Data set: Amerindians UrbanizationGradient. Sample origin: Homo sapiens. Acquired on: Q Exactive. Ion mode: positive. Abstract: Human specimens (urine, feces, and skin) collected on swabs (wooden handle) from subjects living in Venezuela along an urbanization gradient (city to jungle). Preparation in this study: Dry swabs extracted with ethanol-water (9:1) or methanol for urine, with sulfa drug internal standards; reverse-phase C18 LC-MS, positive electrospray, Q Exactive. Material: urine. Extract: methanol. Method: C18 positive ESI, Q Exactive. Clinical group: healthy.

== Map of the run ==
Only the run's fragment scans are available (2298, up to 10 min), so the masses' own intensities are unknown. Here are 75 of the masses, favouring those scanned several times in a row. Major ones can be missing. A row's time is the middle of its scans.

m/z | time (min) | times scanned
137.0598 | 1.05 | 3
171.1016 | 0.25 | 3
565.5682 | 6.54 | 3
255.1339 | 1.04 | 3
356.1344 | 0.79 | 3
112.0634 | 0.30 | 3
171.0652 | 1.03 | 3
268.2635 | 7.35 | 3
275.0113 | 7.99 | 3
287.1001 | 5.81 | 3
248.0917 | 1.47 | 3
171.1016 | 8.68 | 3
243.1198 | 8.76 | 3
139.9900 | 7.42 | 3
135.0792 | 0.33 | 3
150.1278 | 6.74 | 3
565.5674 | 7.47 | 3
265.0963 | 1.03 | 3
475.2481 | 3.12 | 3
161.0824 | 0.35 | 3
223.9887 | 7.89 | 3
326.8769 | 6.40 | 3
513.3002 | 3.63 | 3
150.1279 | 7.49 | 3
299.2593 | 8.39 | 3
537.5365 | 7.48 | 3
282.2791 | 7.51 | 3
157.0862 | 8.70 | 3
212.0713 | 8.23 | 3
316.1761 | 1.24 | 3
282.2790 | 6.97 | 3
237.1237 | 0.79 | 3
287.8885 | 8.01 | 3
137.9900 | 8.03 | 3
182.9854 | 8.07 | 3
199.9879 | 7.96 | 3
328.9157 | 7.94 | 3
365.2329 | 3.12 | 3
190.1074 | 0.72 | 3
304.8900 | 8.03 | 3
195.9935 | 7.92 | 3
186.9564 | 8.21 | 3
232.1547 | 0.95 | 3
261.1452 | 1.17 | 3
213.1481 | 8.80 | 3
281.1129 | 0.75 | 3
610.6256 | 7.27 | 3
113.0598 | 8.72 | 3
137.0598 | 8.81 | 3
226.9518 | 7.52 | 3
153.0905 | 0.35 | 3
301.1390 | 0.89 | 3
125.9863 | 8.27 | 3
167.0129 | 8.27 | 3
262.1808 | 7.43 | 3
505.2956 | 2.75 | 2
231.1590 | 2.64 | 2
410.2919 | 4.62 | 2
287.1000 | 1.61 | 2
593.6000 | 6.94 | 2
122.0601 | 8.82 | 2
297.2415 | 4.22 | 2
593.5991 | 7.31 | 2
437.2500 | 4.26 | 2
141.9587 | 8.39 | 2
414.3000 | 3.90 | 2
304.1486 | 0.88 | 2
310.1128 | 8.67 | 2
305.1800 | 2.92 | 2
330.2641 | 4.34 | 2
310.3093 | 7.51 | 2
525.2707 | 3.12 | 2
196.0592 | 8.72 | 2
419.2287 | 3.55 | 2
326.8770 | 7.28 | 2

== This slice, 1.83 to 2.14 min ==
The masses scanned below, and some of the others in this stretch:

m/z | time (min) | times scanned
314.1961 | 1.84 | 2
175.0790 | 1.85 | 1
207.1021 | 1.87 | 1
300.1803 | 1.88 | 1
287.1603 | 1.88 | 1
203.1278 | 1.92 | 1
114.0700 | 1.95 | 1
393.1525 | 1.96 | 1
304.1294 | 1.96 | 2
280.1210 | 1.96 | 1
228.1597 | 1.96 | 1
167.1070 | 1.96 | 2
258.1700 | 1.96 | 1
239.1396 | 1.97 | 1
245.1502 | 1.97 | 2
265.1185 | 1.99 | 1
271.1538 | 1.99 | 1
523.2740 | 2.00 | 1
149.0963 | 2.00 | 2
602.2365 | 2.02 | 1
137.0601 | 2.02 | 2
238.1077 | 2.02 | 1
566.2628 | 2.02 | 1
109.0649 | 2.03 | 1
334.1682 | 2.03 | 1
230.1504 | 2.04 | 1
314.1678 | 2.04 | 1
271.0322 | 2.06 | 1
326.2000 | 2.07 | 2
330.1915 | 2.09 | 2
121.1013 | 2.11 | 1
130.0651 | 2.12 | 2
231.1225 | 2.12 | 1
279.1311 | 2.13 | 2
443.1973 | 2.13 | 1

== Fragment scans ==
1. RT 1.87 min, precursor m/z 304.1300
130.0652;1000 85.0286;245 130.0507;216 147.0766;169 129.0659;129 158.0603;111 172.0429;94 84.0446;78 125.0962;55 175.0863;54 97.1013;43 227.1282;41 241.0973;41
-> [M+H]+ of C15H17N3O4; best candidate, uncertain: indol-3-ylacetylglutamine, NC(=O)CCC(NC(=O)Cc1c[nH]c2ccccc12)C(=O)O. (p = 0.70). Class: Carboxylic acids and derivatives.
Structure candidates for C15H17N3O4 [M+H]+, most likely first: indol-3-ylacetylglutamine, NC(=O)CCC(NC(=O)Cc1c[nH]c2ccccc12)C(=O)O: 0.70; something else: 0.30
Fragment ions: m/z 84.0446 C4H6NO+; m/z 85.0286 C4H5O2+; m/z 97.1013 C7H13+; m/z 125.0962 C8H13O+; m/z 129.0659 C5H9N2O2+; m/z 130.0507 C5H8NO3+; m/z 130.0652 C9H8N+; m/z 147.0766 C5H11N2O3+; m/z 158.0603 C10H8NO+; m/z 175.0863 C10H11N2O+; m/z 241.0973 C14H13N2O2+

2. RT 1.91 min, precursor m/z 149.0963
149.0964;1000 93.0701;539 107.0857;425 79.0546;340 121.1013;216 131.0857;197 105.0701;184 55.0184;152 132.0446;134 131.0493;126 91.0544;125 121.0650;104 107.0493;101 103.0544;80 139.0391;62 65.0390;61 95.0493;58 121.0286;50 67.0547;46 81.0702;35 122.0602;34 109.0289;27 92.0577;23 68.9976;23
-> Ion formula C10H13O+; adduct and structure open. (p = 1.00).
Fragment ions: m/z 55.0184 C3H3O+; m/z 65.0390 C5H5+; m/z 67.0547 C5H7+; m/z 79.0546 C6H7+; m/z 81.0702 C6H9+; m/z 91.0544 C7H7+; m/z 93.0701 C7H9+; m/z 95.0493 C6H7O+; m/z 103.0544 C8H7+; m/z 105.0701 C8H9+; m/z 107.0493 C7H7O+; m/z 107.0857 C8H11+; m/z 121.0650 C8H9O+; m/z 121.1013 C9H13+; m/z 131.0857 C10H11+; m/z 149.0964 precursor

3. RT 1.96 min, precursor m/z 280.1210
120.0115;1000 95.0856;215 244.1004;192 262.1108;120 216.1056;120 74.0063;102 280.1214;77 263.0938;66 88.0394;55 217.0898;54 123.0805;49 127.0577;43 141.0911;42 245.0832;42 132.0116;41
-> Ion C11H22NO5S+, likely [M+H]+ of C11H21NO5S; structure open. (p = 0.99). Class: Carboxylic acids and derivatives.
Structure candidates for C11H21NO5S [M+H]+, most likely first: CCCCCC(O)C(SCC(N)C(=O)O)C(=O)O (in silico): 0.15; something else: 0.85
Fragment ions: m/z 74.0063 C2H4NS+; m/z 88.0394 C3H6NO2+; m/z 95.0856 C7H11+; m/z 120.0115 C3H6NO2S+; m/z 123.0805 C8H11O+; m/z 127.0577 C7H11S+; m/z 132.0116 C4H6NO2S+; m/z 141.0911 C8H13O2+; m/z 216.1056 C10H18NO2S+; m/z 217.0898 C10H17O3S+; m/z 244.1004 C11H18NO3S+; m/z 245.0832 C11H17O4S+; m/z 262.1108 C11H20NO4S+; m/z 263.0938 C11H19O5S+; m/z 280.1214 precursor

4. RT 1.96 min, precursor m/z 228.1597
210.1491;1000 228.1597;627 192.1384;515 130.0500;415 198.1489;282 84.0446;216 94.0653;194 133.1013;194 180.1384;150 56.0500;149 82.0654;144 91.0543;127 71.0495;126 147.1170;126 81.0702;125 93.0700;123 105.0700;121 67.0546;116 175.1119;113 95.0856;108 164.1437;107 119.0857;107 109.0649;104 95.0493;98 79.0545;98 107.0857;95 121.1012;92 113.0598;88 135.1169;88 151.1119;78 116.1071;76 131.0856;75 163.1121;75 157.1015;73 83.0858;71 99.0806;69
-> Ion formula C12H22NO3+; adduct and structure open. (p = 1.00).
Fragment ions: m/z 56.0500 C3H6N+; m/z 67.0546 C5H7+; m/z 71.0495 C4H7O+; m/z 79.0545 C6H7+; m/z 81.0702 C6H9+; m/z 82.0654 C5H8N+; m/z 83.0858 C6H11+; m/z 84.0446 C4H6NO+; m/z 91.0543 C7H7+; m/z 93.0700 C7H9+; m/z 94.0653 C6H8N+; m/z 95.0493 C6H7O+; m/z 95.0856 C7H11+; m/z 99.0806 C6H11O+; m/z 105.0700 C8H9+; m/z 107.0857 C8H11+; m/z 109.0649 C7H9O+; m/z 113.0598 C6H9O2+; m/z 116.1071 C6H14NO+; m/z 119.0857 C9H11+; m/z 121.1012 C9H13+; m/z 130.0500 C5H8NO3+; m/z 131.0856 C10H11+; m/z 133.1013 C10H13+; m/z 135.1169 C10H15+; m/z 147.1170 C11H15+; m/z 151.1119 C10H15O+; m/z 157.1015 C12H13+; m/z 163.1121 C11H15O+; m/z 164.1437 C11H18N+; m/z 175.1119 C12H15O+; m/z 180.1384 C11H18NO+; m/z 192.1384 C12H18NO+; m/z 198.1489 C11H20NO2+; m/z 210.1491 C12H20NO2+; m/z 228.1597 precursor

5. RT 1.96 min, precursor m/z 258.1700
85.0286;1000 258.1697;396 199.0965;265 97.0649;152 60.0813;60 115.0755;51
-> Level 3: CAR 6:1 | C13H23NO4 | [M+H]+.
Fragment ions: m/z 60.0813 C3H10N+; m/z 85.0286 C4H5O2+; m/z 97.0649 C6H9O+; m/z 115.0755 C6H11O2+; m/z 199.0965 C10H15O4+; m/z 258.1697 precursor

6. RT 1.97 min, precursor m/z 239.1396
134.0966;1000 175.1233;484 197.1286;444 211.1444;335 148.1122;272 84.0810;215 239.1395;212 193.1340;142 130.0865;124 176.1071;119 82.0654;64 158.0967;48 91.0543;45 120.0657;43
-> Ion C12H19N2O3+, likely [M+H]+ of C12H18N2O3; structure open. (p = 0.81).
Structure candidates for C12H18N2O3 [M+H]+, most likely first: CC(=O)NC(CCCCn1cccc1)C(=O)O (in silico): 0.09; CC(=O)c1cccn1CCCCC(N)C(=O)O (in silico): 0.04; something else: 0.87
Fragment ions: m/z 82.0654 C5H8N+; m/z 84.0810 C5H10N+; m/z 91.0543 C7H7+; m/z 120.0657 C4H10NO3+; m/z 130.0865 C6H12NO2+; m/z 134.0966 C9H12N+; m/z 148.1122 C10H14N+; m/z 158.0967 C11H12N+; m/z 175.1233 C11H15N2+; m/z 176.1071 C11H14NO+; m/z 193.1340 C11H17N2O+; m/z 197.1286 C10H17N2O2+; m/z 211.1444 C11H19N2O2+; m/z 239.1395 precursor

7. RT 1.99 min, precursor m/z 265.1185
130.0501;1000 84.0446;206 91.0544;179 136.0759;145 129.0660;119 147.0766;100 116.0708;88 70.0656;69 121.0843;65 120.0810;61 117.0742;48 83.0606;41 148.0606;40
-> [M+H]+ of Phenylacetylglutamine (C13H16N2O4); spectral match. C(CC(NC(=O)Cc1ccccc1)C(=O)O)C(N)=O. (Organic acids and derivatives / Carboxylic acids and derivatives).
Fragment ions: m/z 83.0606 C4H7N2+; m/z 84.0446 C4H6NO+; m/z 91.0544 C7H7+ benzyl/tropylium; m/z 129.0660 C5H9N2O2+; m/z 130.0501 C5H8NO3+ from *C(CCC(N)=O)C(=O)O; m/z 136.0759 C8H10NO+ from *NC(=O)Cc1ccccc1; m/z 147.0766 C5H11N2O3+ from *NC(CCC(N)=O)C(=O)O

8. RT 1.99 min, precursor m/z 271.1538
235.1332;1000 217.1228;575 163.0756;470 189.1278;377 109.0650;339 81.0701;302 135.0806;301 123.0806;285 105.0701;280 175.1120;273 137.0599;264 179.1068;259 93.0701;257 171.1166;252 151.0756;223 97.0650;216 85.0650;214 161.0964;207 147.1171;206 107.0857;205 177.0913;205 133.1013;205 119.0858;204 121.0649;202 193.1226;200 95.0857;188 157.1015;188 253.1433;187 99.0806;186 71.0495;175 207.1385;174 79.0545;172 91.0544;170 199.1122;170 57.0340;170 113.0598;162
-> Tentative composition C14H23O5+. This ion alone may not settle the call. (p = 0.80).
Fragment ions: m/z 57.0340 C3H5O+; m/z 71.0495 C4H7O+; m/z 79.0545 C6H7+; m/z 81.0701 C6H9+; m/z 85.0650 C5H9O+; m/z 91.0544 C7H7+; m/z 93.0701 C7H9+; m/z 95.0857 C7H11+; m/z 97.0650 C6H9O+; m/z 99.0806 C6H11O+; m/z 105.0701 C8H9+; m/z 107.0857 C8H11+; m/z 109.0650 C7H9O+; m/z 113.0598 C6H9O2+; m/z 119.0858 C9H11+; m/z 121.0649 C8H9O+; m/z 123.0806 C8H11O+; m/z 133.1013 C10H13+; m/z 135.0806 C9H11O+; m/z 137.0599 C8H9O2+; m/z 147.1171 C11H15+; m/z 151.0756 C9H11O2+; m/z 157.1015 C12H13+; m/z 161.0964 C11H13O+; m/z 171.1166 C13H15+; m/z 175.1120 C12H15O+; m/z 177.0913 C11H13O2+; m/z 179.1068 C11H15O2+; m/z 189.1278 C13H17O+; m/z 193.1226 C12H17O2+; m/z 199.1122 C14H15O+; m/z 207.1385 C13H19O2+; m/z 217.1228 C14H17O2+; m/z 235.1332 C14H19O3+; m/z 253.1433 C14H21O4+

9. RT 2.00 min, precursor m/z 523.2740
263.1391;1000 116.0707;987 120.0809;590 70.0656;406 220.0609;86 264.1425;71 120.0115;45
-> By mass alone: 120.0809 C8H10N+, 116.0707 C5H10NO2+, 70.0656 C4H8N+. Possible markers: 120.0809 (phenylalanine immonium), 70.0656 (proline immonium). No confident formula. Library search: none.

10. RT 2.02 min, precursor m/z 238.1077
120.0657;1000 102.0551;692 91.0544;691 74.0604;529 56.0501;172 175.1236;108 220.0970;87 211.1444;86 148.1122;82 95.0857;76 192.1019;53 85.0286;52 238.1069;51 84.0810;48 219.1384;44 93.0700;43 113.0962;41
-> Level 3: C12H15NO4 | [M+H]+ | CC(O)C(NC(=O)Cc1ccccc1)C(=O)O or isomer.
Fragment ions: m/z 56.0501 C3H6N+; m/z 74.0604 C3H8NO+; m/z 91.0544 C7H7+; m/z 102.0551 C4H8NO2+; m/z 120.0657 C4H10NO3+; m/z 192.1019 C11H14NO2+; m/z 220.0970 C12H14NO3+; m/z 238.1069 precursor

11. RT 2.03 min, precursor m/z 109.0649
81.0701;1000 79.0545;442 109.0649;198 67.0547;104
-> Ion formula C7H9O+; adduct and structure open. (p = 1.00).
Fragment ions: m/z 67.0547 C5H7+; m/z 79.0545 C6H7+; m/z 81.0701 C6H9+; m/z 109.0649 precursor

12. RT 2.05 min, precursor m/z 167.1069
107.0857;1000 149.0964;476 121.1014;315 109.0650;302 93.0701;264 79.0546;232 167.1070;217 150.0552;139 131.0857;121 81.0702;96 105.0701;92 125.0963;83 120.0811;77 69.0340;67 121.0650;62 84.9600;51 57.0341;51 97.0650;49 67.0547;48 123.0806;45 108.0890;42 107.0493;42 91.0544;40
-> Ion formula C10H15O2+; adduct and structure open. (p = 1.00).
Fragment ions: m/z 57.0341 C3H5O+; m/z 67.0547 C5H7+; m/z 69.0340 C4H5O+; m/z 79.0546 C6H7+; m/z 81.0702 C6H9+; m/z 91.0544 C7H7+; m/z 93.0701 C7H9+; m/z 97.0650 C6H9O+; m/z 105.0701 C8H9+; m/z 107.0493 C7H7O+; m/z 107.0857 C8H11+; m/z 109.0650 C7H9O+; m/z 121.0650 C8H9O+; m/z 121.1014 C9H13+; m/z 123.0806 C8H11O+; m/z 125.0963 C8H13O+; m/z 131.0857 C10H11+; m/z 149.0964 C10H13O+; m/z 167.1070 precursor

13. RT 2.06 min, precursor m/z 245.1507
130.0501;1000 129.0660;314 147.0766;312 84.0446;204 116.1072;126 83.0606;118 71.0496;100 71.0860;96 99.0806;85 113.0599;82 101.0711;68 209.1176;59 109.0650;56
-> C11H20N2O4, [M+H]+, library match (level 2). SMILES C(CCC)CC(=O)NC(CCC(N)=O)C(=O)O.
Fragment ions: m/z 71.0860 C5H11+ from *CCCCC; m/z 83.0606 C4H7N2+; m/z 84.0446 C4H6NO+; m/z 99.0806 C6H11O+ from *C(=O)CCCCC; m/z 101.0711 C4H9N2O+; m/z 116.1072 C6H14NO+ from *NC(=O)CCCCC; m/z 129.0660 C5H9N2O2+; m/z 130.0501 C5H8NO3+ from *C(CCC(N)=O)C(=O)O; m/z 147.0766 C5H11N2O3+ from *NC(CCC(N)=O)C(=O)O

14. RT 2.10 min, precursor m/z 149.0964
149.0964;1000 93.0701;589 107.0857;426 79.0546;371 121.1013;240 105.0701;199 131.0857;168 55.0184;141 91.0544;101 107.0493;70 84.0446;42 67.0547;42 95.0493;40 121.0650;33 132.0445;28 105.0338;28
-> Ion formula C10H13O+; adduct and structure open. (p = 1.00).
Fragment ions: m/z 55.0184 C3H3O+; m/z 67.0547 C5H7+; m/z 79.0546 C6H7+; m/z 91.0544 C7H7+; m/z 93.0701 C7H9+; m/z 95.0493 C6H7O+; m/z 105.0338 C7H5O+; m/z 105.0701 C8H9+; m/z 107.0493 C7H7O+; m/z 107.0857 C8H11+; m/z 121.0650 C8H9O+; m/z 121.1013 C9H13+; m/z 131.0857 C10H11+; m/z 149.0964 precursor

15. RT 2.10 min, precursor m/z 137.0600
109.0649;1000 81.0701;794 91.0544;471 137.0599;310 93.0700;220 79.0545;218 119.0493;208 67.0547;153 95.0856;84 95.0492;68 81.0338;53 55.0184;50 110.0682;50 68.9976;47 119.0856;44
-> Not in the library, but it fragments like 4-Methylcatechol (Cc1ccc(O)c(O)c1) offset by +12.0000 = +C. Formula C8H8O2, [M+H]+. Treat the relationship as a lead only.
Fragment ions: m/z 55.0184 C3H3O+; m/z 67.0547 C5H7+; m/z 68.9976 C3HO2+; m/z 79.0545 C6H7+; m/z 81.0338 C5H5O+; m/z 81.0701 C6H9+; m/z 91.0544 C7H7+; m/z 93.0700 C7H9+; m/z 95.0492 C6H7O+; m/z 109.0649 C7H9O+; m/z 119.0493 C8H7O+; m/z 137.0599 precursor

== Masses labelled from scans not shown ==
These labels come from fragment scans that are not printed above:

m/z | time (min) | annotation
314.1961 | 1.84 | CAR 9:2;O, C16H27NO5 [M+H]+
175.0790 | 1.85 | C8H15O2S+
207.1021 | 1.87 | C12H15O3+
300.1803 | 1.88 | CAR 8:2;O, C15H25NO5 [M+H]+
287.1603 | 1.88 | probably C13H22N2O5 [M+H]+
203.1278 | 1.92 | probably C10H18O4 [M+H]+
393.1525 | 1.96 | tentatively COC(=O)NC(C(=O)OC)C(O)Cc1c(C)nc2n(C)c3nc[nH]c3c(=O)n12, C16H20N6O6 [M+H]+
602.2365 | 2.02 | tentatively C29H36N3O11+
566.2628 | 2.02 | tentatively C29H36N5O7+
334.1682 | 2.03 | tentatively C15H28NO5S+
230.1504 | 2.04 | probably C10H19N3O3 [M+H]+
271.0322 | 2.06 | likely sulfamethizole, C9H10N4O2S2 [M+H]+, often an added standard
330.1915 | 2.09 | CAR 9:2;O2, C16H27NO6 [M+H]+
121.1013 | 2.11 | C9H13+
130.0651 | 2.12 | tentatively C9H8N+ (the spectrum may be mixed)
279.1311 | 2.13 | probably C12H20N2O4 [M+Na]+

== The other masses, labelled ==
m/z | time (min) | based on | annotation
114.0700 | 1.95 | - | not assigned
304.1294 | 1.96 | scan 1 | tentatively indol-3-ylacetylglutamine, C15H17N3O4 [M+H]+
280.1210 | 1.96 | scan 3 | probably C11H21NO5S [M+H]+
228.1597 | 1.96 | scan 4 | C12H22NO3+
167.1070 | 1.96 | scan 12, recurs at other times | C10H15O2+ (perhaps background, or a peak's tail)
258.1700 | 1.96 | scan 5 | CAR 6:1, C13H23NO4 [M+H]+
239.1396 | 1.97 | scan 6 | probably C12H18N2O3 [M+H]+
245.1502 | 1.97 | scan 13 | putatively CCCCCC(=O)NC(CCC(N)=O)C(=O)O, C11H20N2O4 [M+H]+
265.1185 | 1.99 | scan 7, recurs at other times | putatively Phenylacetylglutamine, C13H16N2O4 [M+H]+ (perhaps background, or a peak's tail)
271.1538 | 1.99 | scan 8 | tentatively C14H23O5+
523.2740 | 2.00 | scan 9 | not assigned
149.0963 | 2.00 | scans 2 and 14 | C10H13O+
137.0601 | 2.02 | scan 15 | probably C8H8O2 [M+H]+
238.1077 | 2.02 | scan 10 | tentatively CC(O)C(NC(=O)Cc1ccccc1)C(=O)O or an isomer, C12H15NO4 [M+H]+
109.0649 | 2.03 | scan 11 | C7H9O+
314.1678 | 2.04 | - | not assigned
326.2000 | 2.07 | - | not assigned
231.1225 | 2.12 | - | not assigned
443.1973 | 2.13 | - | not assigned